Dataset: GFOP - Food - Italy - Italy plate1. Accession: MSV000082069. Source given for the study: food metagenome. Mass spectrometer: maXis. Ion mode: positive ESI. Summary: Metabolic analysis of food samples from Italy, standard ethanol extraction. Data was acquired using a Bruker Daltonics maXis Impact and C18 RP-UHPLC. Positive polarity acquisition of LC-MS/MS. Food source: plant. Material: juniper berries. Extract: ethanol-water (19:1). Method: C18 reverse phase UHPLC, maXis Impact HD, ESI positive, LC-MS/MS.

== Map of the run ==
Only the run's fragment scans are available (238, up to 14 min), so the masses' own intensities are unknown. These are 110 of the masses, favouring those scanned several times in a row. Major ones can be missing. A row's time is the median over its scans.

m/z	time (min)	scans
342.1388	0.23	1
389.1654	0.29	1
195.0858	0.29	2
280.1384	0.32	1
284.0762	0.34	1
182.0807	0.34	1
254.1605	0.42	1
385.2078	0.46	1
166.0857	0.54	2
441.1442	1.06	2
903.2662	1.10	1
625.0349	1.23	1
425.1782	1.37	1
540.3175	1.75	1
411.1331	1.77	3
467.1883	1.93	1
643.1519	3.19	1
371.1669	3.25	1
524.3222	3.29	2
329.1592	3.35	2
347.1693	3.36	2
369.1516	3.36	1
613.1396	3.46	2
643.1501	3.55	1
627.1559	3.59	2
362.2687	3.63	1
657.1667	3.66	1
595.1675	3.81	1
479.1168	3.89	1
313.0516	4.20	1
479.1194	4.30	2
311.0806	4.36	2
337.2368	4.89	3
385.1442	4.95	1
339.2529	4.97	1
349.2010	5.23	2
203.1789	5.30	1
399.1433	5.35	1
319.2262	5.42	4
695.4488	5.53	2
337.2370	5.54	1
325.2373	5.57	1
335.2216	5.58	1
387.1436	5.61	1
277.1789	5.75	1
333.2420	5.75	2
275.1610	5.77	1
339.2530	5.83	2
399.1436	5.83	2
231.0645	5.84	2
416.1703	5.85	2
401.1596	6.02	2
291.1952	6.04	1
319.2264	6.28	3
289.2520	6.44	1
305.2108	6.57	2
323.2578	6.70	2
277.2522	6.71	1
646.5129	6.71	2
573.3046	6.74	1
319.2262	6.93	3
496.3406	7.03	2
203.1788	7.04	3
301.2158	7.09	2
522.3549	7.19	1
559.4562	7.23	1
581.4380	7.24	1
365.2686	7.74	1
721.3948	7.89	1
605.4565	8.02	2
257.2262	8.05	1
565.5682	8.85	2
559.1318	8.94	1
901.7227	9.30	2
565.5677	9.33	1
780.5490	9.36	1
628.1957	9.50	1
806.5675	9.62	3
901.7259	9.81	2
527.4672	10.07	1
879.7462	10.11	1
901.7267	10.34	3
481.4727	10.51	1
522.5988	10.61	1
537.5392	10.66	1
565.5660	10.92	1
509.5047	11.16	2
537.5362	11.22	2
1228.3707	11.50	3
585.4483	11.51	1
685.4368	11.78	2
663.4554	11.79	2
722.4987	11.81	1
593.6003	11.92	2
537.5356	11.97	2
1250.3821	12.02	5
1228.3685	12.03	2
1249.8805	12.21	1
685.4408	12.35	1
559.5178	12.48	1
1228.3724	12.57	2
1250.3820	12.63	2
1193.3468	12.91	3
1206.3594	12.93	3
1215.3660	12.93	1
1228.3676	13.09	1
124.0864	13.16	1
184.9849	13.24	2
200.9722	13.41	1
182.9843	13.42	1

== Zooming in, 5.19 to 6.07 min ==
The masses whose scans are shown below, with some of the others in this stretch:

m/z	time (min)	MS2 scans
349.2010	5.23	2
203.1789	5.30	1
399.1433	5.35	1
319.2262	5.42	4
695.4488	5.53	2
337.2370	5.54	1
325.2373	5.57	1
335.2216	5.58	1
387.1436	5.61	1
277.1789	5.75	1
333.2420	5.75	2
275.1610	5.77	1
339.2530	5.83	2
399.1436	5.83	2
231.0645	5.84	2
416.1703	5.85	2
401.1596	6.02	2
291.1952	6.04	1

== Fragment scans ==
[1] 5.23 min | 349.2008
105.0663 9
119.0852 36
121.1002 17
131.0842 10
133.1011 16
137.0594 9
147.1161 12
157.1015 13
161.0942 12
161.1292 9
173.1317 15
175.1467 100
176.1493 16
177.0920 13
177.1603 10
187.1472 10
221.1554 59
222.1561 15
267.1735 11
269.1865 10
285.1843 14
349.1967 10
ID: Likely formula C20H28O5 ([M+H]+, ion C20H29O5+).
Peaks: m/z 119.0852 C9H11+ | m/z 121.1002 C9H13+ | m/z 131.0842 C10H11+ | m/z 133.1011 C10H13+ | m/z 137.0594 C8H9O2+ | m/z 147.1161 C11H15+ | m/z 157.1015 C12H13+ (loss of C8H16O5) | m/z 173.1317 C13H17+ (loss of C7H12O5) | m/z 175.1467 C13H19+ (loss of C7H10O5) | m/z 187.1472 C14H19+ (loss of C6H10O5) | m/z 267.1735 C19H23O+ | m/z 285.1843 C19H25O2+ (loss of CH2O2 + H2O)
Chance of each structure for C20H28O5 [M+H]+: C=C1CCC2C(C)(C(=O)O)CCCC2(C)C1CC=C1C(=O)OCC1O: 26% | not listed: 74%

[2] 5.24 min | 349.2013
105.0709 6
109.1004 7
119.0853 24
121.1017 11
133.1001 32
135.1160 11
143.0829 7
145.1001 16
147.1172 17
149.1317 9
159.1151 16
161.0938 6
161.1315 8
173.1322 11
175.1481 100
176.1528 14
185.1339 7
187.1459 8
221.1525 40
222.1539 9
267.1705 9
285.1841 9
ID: Likely formula C20H28O5 ([M+H]+, ion C20H29O5+).
Peaks: m/z 109.1004 C8H13+ | m/z 119.0853 C9H11+ | m/z 121.1017 C9H13+ | m/z 133.1001 C10H13+ | m/z 135.1160 C10H15+ | m/z 145.1001 C11H13+ | m/z 147.1172 C11H15+ | m/z 149.1317 C11H17+ | m/z 161.1315 C12H17+ (loss of C8H12O5) | m/z 173.1322 C13H17+ (loss of C7H12O5) | m/z 175.1481 C13H19+ (loss of C7H10O5) | m/z 221.1525 C14H21O2+ (loss of C6H8O3) | m/z 285.1841 C19H25O2+ (loss of CH2O2 + H2O)
Chance of each structure for C20H28O5 [M+H]+: C=C1CCC2C(C)(C(=O)O)CCCC2(C)C1CC=C1C(=O)OCC1O: 26% | not listed: 74%

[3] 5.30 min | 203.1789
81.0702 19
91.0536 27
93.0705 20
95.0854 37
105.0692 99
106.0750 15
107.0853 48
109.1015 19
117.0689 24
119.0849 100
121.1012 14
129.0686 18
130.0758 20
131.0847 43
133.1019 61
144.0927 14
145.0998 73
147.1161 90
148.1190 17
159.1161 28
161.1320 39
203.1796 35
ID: Ion formula C15H23+; adduct and structure open.
Peaks: m/z 81.0702 C6H9+ (loss of C9H14) | m/z 91.0536 C7H7+ (loss of C8H16) | m/z 93.0705 C7H9+ (loss of C8H14) | m/z 95.0854 C7H11+ (loss of C8H12) | m/z 105.0692 C8H9+ (loss of C7H14) | m/z 107.0853 C8H11+ (loss of C7H12) | m/z 109.1015 C8H13+ (loss of C7H10) | m/z 117.0689 C9H9+ (loss of C6H14) | m/z 119.0849 C9H11+ (loss of C6H12) | m/z 121.1012 C9H13+ (loss of C6H10) | m/z 131.0847 C10H11+ (loss of C5H12) | m/z 145.0998 C11H13+ (loss of C4H10) | m/z 147.1161 C11H15+ (loss of C4H8) | m/z 159.1161 C12H15+ (loss of C3H8) | m/z 161.1320 C12H17+ (loss of C3H6) | m/z 203.1796 C15H23+ precursor

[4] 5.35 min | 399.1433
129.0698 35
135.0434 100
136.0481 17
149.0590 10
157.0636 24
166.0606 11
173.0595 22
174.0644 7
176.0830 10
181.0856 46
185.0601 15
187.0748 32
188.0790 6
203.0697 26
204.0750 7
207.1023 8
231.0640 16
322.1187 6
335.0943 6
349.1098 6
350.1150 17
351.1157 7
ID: Likely formula C22H22O7 ([M+H]+, ion C22H23O7+).
Peaks: m/z 129.0698 C10H9+ | m/z 135.0434 C8H7O2+ | m/z 149.0590 C9H9O2+ | m/z 157.0636 C11H9O+ | m/z 173.0595 C11H9O2+ | m/z 181.0856 C10H13O3+ | m/z 185.0601 C12H9O2+ | m/z 187.0748 C12H11O2+ | m/z 203.0697 C12H11O3+ (loss of C10H12O4) | m/z 231.0640 C13H11O4+ (loss of C9H12O3) | m/z 350.1150 C21H18O5+•

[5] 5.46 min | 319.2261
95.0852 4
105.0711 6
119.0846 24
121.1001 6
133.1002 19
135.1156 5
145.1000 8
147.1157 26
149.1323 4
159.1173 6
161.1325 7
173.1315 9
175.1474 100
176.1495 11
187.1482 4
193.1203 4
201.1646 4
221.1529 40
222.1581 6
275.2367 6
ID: Ion formula C20H31O3+; adduct and structure open.
Peaks: m/z 95.0852 C7H11+ | m/z 119.0846 C9H11+ | m/z 121.1001 C9H13+ (loss of C11H18O3) | m/z 133.1002 C10H13+ (loss of C10H18O3) | m/z 135.1156 C10H15+ (loss of C10H16O3) | m/z 145.1000 C11H13+ (loss of C9H18O3) | m/z 147.1157 C11H15+ (loss of C9H16O3) | m/z 149.1323 C11H17+ (loss of C9H14O3) | m/z 159.1173 C12H15+ (loss of C8H16O3) | m/z 161.1325 C12H17+ (loss of C8H14O3) | m/z 173.1315 C13H17+ (loss of C7H14O3) | m/z 175.1474 C13H19+ (loss of C7H12O3) | m/z 187.1482 C14H19+ (loss of C6H12O3) | m/z 221.1529 C14H21O2+ (loss of C6H10O) | m/z 275.2367 C19H31O+ (loss of CO2)

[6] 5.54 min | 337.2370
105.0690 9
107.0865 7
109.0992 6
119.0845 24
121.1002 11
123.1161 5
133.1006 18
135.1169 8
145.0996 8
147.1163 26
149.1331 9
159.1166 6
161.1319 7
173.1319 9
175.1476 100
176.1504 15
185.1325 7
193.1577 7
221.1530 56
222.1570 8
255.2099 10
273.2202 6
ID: Likely formula C20H32O4 ([M+H]+, ion C20H33O4+).
Peaks: m/z 105.0690 C8H9+ | m/z 119.0845 C9H11+ | m/z 121.1002 C9H13+ | m/z 123.1161 C9H15+ | m/z 133.1006 C10H13+ | m/z 135.1169 C10H15+ | m/z 147.1163 C11H15+ (loss of C9H18O4) | m/z 159.1166 C12H15+ (loss of C8H18O4) | m/z 161.1319 C12H17+ (loss of C8H16O4) | m/z 173.1319 C13H17+ (loss of C7H16O4) | m/z 175.1476 C13H19+ (loss of C7H14O4) | m/z 185.1325 C14H17+ | m/z 193.1577 C13H21O+ (loss of C7H12O3) | m/z 221.1530 C14H21O2+ (loss of C6H12O2) | m/z 255.2099 C19H27+ | m/z 273.2202 C19H29O+ (loss of CH2O2 + H2O)

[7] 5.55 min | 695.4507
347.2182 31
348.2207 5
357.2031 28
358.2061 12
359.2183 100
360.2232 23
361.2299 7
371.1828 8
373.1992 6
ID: Elutes with scan 6, and together they fit one molecule, C20H32O4, as [M+H]+ there and [2M+Na]+ here. So this ion is probably C40H64NaO8+.
Peaks: m/z 347.2182 C19H32NaO4+

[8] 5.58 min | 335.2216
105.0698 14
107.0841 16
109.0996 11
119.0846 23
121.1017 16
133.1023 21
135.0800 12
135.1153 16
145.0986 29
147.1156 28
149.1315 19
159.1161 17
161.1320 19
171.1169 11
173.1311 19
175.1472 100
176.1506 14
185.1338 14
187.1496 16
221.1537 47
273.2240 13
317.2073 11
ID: Likely formula C20H30O4 ([M+H]+, ion C20H31O4+).
Peaks: m/z 105.0698 C8H9+ | m/z 119.0846 C9H11+ | m/z 121.1017 C9H13+ | m/z 135.0800 C9H11O+ | m/z 147.1156 C11H15+ (loss of C9H16O4) | m/z 149.1315 C11H17+ (loss of C9H14O4) | m/z 159.1161 C12H15+ (loss of C8H16O4) | m/z 161.1320 C12H17+ (loss of C8H14O4) | m/z 171.1169 C13H15+ (loss of C7H16O4) | m/z 173.1311 C13H17+ (loss of C7H14O4) | m/z 175.1472 C13H19+ (loss of C7H12O4) | m/z 221.1537 C14H21O2+ (loss of C6H10O2)

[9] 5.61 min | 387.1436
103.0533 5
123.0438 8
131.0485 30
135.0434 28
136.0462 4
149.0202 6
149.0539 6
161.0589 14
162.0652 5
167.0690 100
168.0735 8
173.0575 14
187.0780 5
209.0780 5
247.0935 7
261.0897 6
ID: Likely formula C21H22O7 ([M+H]+, ion C21H23O7+). Likely class: Furanoid lignans.
Peaks: m/z 103.0533 C8H7+ | m/z 123.0438 C7H7O2+ | m/z 131.0485 C9H7O+ | m/z 135.0434 C8H7O2+ | m/z 161.0589 C10H9O2+ | m/z 167.0690 C9H11O3+ | m/z 261.0897 C18H13O2+

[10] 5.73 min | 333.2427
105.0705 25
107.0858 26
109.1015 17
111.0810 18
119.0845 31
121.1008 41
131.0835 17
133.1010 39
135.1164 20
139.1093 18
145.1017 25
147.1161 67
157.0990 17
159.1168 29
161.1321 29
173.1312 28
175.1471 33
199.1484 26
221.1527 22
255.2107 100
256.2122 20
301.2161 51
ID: Level 3: related to the [M+H-H2O]+ ion of a known compound, CC(C)CC(=O)OCC1(O)CC23CCC4C(C)(C(=O)O)CCCC4(C)C2CCC1C3, with -C4H6O (-70.0419 Da). (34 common, 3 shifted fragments) Ion formula C21H33O3+. The scaffold is a hypothesis.
Peaks: m/z 105.0705 C8H9+ | m/z 107.0858 C8H11+ | m/z 109.1015 C8H13+ | m/z 119.0845 C9H11+ | m/z 121.1008 C9H13+ | m/z 133.1010 C10H13+ | m/z 135.1164 C10H15+ (loss of C11H18O3) | m/z 147.1161 C11H15+ (loss of C10H18O3) | m/z 159.1168 C12H15+ (loss of C9H18O3) | m/z 161.1321 C12H17+ (loss of C9H16O3) | m/z 173.1312 C13H17+ (loss of C8H16O3) | m/z 175.1471 C13H19+ (loss of C8H14O3) | m/z 199.1484 C15H19+ (loss of C6H14O3) | m/z 255.2107 C19H27+ (loss of C2H6O3) | m/z 301.2161 C20H29O2+ (loss of CH4O)

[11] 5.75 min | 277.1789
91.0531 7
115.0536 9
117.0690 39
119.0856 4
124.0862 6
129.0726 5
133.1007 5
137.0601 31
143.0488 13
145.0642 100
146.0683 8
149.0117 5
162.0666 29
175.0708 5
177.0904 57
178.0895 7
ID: Ion formula C17H25O3+; adduct and structure open. Likely class: Phenols.
Peaks: m/z 91.0531 C7H7+ (loss of C10H18O3) | m/z 115.0536 C9H7+ (loss of C8H18O3) | m/z 117.0690 C9H9+ (loss of C8H16O3) | m/z 119.0856 C9H11+ (loss of C8H14O3) | m/z 133.1007 C10H13+ (loss of C7H12O3) | m/z 137.0601 C8H9O2+ (loss of C9H16O) | m/z 143.0488 C10H7O+ | m/z 145.0642 C10H9O+ (loss of C7H16O2) | m/z 162.0666 C10H10O2+• | m/z 177.0904 C11H13O2+ (loss of C6H12O)

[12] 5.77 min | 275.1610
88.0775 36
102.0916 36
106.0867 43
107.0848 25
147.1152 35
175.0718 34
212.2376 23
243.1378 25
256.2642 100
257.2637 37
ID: By mass alone: 107.0848 C8H11+, 106.0867 C4H12NO2+, 102.0916 C5H12NO+.

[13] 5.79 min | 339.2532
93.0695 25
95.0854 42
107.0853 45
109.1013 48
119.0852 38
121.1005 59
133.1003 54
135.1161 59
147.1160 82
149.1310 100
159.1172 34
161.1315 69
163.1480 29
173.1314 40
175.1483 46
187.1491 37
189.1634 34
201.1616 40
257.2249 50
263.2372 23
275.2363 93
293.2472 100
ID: Ion formula C20H35O4+; adduct and structure open.
Peaks: m/z 93.0695 C7H9+ | m/z 95.0854 C7H11+ | m/z 107.0853 C8H11+ | m/z 109.1013 C8H13+ | m/z 119.0852 C9H11+ | m/z 121.1005 C9H13+ | m/z 133.1003 C10H13+ | m/z 135.1161 C10H15+ | m/z 147.1160 C11H15+ (loss of C9H20O4) | m/z 149.1310 C11H17+ (loss of C9H18O4) | m/z 159.1172 C12H15+ | m/z 161.1315 C12H17+ (loss of C8H18O4) | m/z 163.1480 C12H19+ (loss of C8H16O4) | m/z 173.1314 C13H17+ | m/z 175.1483 C13H19+ (loss of C7H16O4) | m/z 189.1634 C14H21+ (loss of C6H14O4) | m/z 257.2249 C19H29+ | m/z 263.2372 C18H31O+ (loss of C2H4O3) | m/z 275.2363 C19H31O+ (loss of CH2O2 + H2O) | m/z 293.2472 C19H33O2+ (loss of CH2O2)

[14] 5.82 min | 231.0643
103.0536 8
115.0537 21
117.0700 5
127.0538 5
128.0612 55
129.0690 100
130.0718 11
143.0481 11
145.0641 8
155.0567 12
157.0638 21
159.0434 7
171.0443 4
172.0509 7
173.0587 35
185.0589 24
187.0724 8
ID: Ion formula C13H11O4+; adduct and structure open.
Peaks: m/z 103.0536 C8H7+ (loss of C5H4O4) | m/z 115.0537 C9H7+ (loss of C4H4O4) | m/z 117.0700 C9H9+ (loss of C4H2O4) | m/z 127.0538 C10H7+ (loss of C3H4O4) | m/z 128.0612 C10H8+• | m/z 129.0690 C10H9+ (loss of C3H2O4) | m/z 143.0481 C10H7O+ (loss of C3H4O3) | m/z 145.0641 C10H9O+ (loss of C3H2O3) | m/z 157.0638 C11H9O+ (loss of C2H2O3) | m/z 159.0434 C10H7O2+ (loss of C3H4O2) | m/z 171.0443 C11H7O2+ (loss of C2H4O2) | m/z 173.0587 C11H9O2+ (loss of C2H2O2) | m/z 185.0589 C12H9O2+ (loss of CH2O2)

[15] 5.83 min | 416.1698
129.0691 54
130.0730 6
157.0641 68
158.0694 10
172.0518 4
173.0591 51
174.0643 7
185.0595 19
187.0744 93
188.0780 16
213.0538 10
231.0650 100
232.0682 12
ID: C22H22O7, seen as [M+NH4]+. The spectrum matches Deoxypodophyllotoxin, O1COc2cc3c(cc21)C(c1cc(OC)c(OC)c(OC)c1)C1C(=O)OCC1C3 (MSI level 2). (Lignan lactones).
Peaks: m/z 129.0691 C10H9+ | m/z 157.0641 C11H9O+ | m/z 173.0591 C11H9O2+ | m/z 185.0595 C12H9O2+ | m/z 187.0744 C12H11O2+ | m/z 231.0650 C13H11O4+ (loss of C9H15NO3)

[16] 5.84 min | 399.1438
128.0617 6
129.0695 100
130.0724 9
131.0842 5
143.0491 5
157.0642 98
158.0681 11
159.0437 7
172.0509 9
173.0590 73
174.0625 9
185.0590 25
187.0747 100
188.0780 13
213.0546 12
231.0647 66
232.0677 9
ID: Comes out with scan 15, and together they fit one molecule, C22H22O7, as [M+NH4]+ there and [M+H]+ here. Neutral formula C22H22O7 ([M+H]+); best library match Deoxypodophyllotoxin, SMILES COc1cc(C2c3cc4c(cc3CC3COC(=O)C32)OCO4)cc(OC)c1OC. (Lignans, neolignans and related compounds > Lignan lactones).
Peaks: m/z 129.0695 C10H9+ | m/z 131.0842 C10H11+ | m/z 143.0491 C10H7O+ | m/z 157.0642 C11H9O+ | m/z 159.0437 C10H7O2+ | m/z 173.0590 C11H9O2+ | m/z 185.0590 C12H9O2+ | m/z 187.0747 C12H11O2+ | m/z 213.0546 C13H9O3+ (loss of C9H14O4) | m/z 231.0647 C13H11O4+ (loss of C9H12O3)

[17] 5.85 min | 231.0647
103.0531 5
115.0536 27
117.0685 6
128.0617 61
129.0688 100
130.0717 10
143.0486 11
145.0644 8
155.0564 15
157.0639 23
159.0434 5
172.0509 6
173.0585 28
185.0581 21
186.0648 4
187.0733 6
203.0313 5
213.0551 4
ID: Ion formula C13H11O4+; adduct and structure open.
Peaks: m/z 103.0531 C8H7+ (loss of C5H4O4) | m/z 115.0536 C9H7+ (loss of C4H4O4) | m/z 128.0617 C10H8+• | m/z 129.0688 C10H9+ (loss of C3H2O4) | m/z 143.0486 C10H7O+ (loss of C3H4O3) | m/z 145.0644 C10H9O+ (loss of C3H2O3) | m/z 157.0639 C11H9O+ (loss of C2H2O3) | m/z 159.0434 C10H7O2+ (loss of C3H4O2) | m/z 173.0585 C11H9O2+ (loss of C2H2O2) | m/z 185.0581 C12H9O2+ (loss of CH2O2) | m/z 213.0551 C13H9O3+ (loss of H2O)

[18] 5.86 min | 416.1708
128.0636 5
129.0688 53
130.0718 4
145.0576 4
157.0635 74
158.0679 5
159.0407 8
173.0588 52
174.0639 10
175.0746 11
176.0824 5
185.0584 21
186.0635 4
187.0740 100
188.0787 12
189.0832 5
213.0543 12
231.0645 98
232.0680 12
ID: [M+NH4]+ of Deoxypodophyllotoxin (C22H22O7); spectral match. COc1cc(C2c3cc4c(cc3CC3COC(=O)C32)OCO4)cc(OC)c1OC. Belongs to Lignans, neolignans and related compounds / Lignan lactones.
Peaks: m/z 129.0688 C10H9+ | m/z 157.0635 C11H9O+ | m/z 173.0588 C11H9O2+ | m/z 185.0584 C12H9O2+ | m/z 187.0740 C12H11O2+ | m/z 231.0645 C13H11O4+ (loss of C9H15NO3)

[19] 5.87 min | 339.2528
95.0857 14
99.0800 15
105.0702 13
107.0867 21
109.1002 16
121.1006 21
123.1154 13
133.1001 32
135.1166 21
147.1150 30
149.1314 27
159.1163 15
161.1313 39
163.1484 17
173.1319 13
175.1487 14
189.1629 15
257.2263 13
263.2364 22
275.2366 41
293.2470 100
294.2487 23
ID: Ion formula C20H35O4+; adduct and structure open.
Peaks: m/z 95.0857 C7H11+ | m/z 99.0800 C6H11O+ | m/z 105.0702 C8H9+ | m/z 109.1002 C8H13+ | m/z 121.1006 C9H13+ | m/z 123.1154 C9H15+ | m/z 133.1001 C10H13+ | m/z 135.1166 C10H15+ | m/z 149.1314 C11H17+ (loss of C9H18O4) | m/z 159.1163 C12H15+ | m/z 161.1313 C12H17+ (loss of C8H18O4) | m/z 163.1484 C12H19+ (loss of C8H16O4) | m/z 173.1319 C13H17+ | m/z 189.1629 C14H21+ (loss of C6H14O4) | m/z 257.2263 C19H29+ | m/z 263.2364 C18H31O+ (loss of C2H4O3) | m/z 275.2366 C19H31O+ (loss of CH2O2 + H2O) | m/z 293.2470 C19H33O2+ (loss of CH2O2)

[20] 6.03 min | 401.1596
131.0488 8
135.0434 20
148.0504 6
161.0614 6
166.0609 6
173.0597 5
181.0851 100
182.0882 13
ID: Likely Yatein, COc1cc(CC2C(=O)OCC2Cc2ccc3c(c2)OCO3)cc(OC)c1OC (C22H24O7, [M+H]+). Likely class: Furanoid lignans.
Peaks: m/z 131.0488 C9H7O+ | m/z 135.0434 C8H7O2+ methylenedioxybenzyl or methoxybenzoyl | m/z 173.0597 C11H9O2+ | m/z 181.0851 C10H13O3+
Chance of each structure for C22H24O7 [M+H]+: Yatein, COc1cc(CC2C(=O)OCC2Cc2ccc3c(c2)OCO3)cc(OC)c1OC: 73% | not listed: 27%

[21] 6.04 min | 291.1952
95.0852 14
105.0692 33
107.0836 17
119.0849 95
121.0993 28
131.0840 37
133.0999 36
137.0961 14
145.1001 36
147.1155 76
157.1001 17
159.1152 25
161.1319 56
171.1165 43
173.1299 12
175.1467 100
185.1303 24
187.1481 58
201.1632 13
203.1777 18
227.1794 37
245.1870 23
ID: Level 3: related to the [M+H]+ ion of Cupressicacid, C=CC(C)(O)CCC1C(=C)CCC2C(C)(C(=O)O)CCCC12C, with -C2H6 (-30.0470 Da). (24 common, 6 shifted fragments) Ion C18H27O3+, neutral C18H26O3. The link is tentative.
Peaks: m/z 95.0852 C7H11+ (loss of C11H16O3) | m/z 105.0692 C8H9+ (loss of C10H18O3) | m/z 119.0849 C9H11+ (loss of C9H16O3) | m/z 133.0999 C10H13+ (loss of C8H14O3) | m/z 145.1001 C11H13+ (loss of C7H14O3) | m/z 147.1155 C11H15+ (loss of C7H12O3) | m/z 157.1001 C12H13+ (loss of C6H14O3) | m/z 161.1319 C12H17+ (loss of C6H10O3) | m/z 171.1165 C13H15+ (loss of C5H12O3) | m/z 175.1467 C13H19+ (loss of C5H8O3) | m/z 187.1481 C14H19+ (loss of C4H8O3) | m/z 201.1632 C15H21+ (loss of C3H6O3) | m/z 227.1794 C17H23+ (loss of CH2O2 + H2O)

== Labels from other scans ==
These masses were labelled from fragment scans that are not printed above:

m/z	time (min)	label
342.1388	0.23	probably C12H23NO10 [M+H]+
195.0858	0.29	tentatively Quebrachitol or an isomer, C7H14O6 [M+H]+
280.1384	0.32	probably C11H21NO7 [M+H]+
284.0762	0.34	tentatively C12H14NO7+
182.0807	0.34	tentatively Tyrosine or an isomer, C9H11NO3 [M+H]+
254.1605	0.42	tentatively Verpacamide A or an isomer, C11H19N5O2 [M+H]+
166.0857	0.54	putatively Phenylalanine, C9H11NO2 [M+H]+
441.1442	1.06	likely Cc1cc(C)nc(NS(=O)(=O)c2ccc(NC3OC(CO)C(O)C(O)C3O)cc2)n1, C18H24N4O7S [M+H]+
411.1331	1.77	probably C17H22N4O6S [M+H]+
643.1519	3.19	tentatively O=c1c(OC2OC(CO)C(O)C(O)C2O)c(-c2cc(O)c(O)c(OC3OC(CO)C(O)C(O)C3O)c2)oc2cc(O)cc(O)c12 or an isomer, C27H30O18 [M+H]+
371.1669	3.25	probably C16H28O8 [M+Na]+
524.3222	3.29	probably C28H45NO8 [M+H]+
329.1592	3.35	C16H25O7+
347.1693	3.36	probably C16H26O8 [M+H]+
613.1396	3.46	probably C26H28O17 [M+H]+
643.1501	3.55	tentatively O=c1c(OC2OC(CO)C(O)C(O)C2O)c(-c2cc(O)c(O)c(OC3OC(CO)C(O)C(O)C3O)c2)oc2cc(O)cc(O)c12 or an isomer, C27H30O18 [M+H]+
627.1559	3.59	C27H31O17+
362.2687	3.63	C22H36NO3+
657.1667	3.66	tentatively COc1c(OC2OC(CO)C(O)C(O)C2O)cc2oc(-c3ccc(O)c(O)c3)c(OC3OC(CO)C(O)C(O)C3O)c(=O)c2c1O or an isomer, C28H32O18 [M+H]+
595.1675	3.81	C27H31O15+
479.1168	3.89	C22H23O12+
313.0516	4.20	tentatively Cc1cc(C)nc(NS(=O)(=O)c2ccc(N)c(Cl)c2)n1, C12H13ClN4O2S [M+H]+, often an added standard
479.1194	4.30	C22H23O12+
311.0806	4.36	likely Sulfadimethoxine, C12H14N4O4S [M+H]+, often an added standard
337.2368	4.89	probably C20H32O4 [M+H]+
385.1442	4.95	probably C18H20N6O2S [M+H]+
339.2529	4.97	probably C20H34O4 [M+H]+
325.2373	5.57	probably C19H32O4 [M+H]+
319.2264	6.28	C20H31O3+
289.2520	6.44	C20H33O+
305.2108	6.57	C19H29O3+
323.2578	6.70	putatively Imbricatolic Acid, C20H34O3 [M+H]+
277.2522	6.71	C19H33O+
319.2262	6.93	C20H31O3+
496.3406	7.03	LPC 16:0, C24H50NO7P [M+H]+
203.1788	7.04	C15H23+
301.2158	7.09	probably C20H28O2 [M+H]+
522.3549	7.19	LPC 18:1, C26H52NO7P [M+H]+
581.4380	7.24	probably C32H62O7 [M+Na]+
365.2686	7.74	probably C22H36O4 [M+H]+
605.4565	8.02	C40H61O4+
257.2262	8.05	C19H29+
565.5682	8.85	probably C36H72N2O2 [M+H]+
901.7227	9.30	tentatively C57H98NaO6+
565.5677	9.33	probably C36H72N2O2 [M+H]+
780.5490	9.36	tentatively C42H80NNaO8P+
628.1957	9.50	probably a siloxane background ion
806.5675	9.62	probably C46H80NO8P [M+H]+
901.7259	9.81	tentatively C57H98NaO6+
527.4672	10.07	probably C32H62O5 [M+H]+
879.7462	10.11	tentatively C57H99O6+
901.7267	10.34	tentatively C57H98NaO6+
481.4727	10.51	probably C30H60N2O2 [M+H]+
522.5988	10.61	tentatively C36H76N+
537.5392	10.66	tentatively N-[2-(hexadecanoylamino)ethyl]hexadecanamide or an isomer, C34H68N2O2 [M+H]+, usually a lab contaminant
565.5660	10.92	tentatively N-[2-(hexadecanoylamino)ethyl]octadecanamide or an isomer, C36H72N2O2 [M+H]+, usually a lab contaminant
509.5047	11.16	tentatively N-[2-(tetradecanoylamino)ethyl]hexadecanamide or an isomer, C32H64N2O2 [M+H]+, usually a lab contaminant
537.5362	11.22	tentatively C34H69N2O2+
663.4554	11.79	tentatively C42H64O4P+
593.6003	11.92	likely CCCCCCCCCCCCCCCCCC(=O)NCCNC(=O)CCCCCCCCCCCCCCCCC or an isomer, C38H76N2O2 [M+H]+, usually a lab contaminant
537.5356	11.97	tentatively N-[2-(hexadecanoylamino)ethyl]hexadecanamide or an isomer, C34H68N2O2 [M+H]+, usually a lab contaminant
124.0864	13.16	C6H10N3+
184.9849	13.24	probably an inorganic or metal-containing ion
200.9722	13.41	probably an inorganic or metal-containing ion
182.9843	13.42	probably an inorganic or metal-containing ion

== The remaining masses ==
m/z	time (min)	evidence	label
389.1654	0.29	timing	probably [2M+H]+ of the molecule that gives 195.0858 (tentatively Quebrachitol or an isomer)
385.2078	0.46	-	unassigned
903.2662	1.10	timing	probably [2M+Na]+ of the molecule that gives 441.1442 (C18H24N4O7S)
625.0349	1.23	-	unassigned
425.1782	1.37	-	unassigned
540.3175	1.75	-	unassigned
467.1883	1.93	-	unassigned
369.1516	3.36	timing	probably [M+Na]+ of the molecule that gives 347.1693 (C16H26O8)
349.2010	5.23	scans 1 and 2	probably C20H28O5 [M+H]+
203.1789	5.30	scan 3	C15H23+
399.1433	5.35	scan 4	probably C22H22O7 [M+H]+
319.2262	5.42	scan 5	C20H31O3+
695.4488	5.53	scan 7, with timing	probably [2M+Na]+ of the molecule that gives 337.2370 (C20H32O4)
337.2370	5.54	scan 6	probably C20H32O4 [M+H]+
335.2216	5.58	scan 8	probably C20H30O4 [M+H]+
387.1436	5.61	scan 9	probably C21H22O7 [M+H]+
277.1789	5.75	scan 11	C17H25O3+
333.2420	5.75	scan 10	C21H33O3+
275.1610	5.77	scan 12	unassigned
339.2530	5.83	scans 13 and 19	C20H35O4+
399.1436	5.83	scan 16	putatively Deoxypodophyllotoxin, C22H22O7 [M+H]+
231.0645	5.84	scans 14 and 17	C13H11O4+
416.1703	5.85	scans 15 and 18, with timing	probably [M+NH4]+ of the molecule that gives 399.1436 (putatively Deoxypodophyllotoxin)
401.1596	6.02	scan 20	likely Yatein, C22H24O7 [M+H]+
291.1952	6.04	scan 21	probably C18H26O3 [M+H]+
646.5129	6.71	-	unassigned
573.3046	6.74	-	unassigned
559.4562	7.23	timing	probably [M+H]+ of the molecule that gives 581.4380 (C32H62O7)
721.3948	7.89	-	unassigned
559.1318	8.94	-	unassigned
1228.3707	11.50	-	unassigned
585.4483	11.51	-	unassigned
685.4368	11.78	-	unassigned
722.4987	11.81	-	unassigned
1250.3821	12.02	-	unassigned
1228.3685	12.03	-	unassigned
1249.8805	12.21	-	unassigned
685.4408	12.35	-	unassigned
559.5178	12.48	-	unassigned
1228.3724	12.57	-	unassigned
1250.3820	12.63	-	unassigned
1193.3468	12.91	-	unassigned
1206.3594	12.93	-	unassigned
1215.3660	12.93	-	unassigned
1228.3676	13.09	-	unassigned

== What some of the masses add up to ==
- At 0.29 min, 2 masses probably come from one molecule, tentatively Quebrachitol or an isomer (C7H14O6): 195.0858 [M+H]+ and 389.1654 [2M+H]+.
- At 1.06 min, 2 masses probably come from one molecule, likely Cc1cc(C)nc(NS(=O)(=O)c2ccc(NC3OC(CO)C(O)C(O)C3O)cc2)n1 (C18H24N4O7S): 441.1442 [M+H]+ and 903.2662 [2M+Na]+.
- At 3.36 min, 2 masses probably come from one molecule, C16H26O8: 347.1693 [M+H]+ and 369.1516 [M+Na]+.
- At 5.54 min, 2 masses probably come from one molecule, C20H32O4: 337.2370 [M+H]+ and 695.4488 [2M+Na]+.
- At 5.83 min, 2 masses probably come from one molecule, putatively Deoxypodophyllotoxin (C22H22O7): 399.1436 [M+H]+ and 416.1703 [M+NH4]+.
- At 7.24 min, 2 masses probably come from one molecule, C32H62O7: 581.4380 [M+Na]+ and 559.4562 [M+H]+.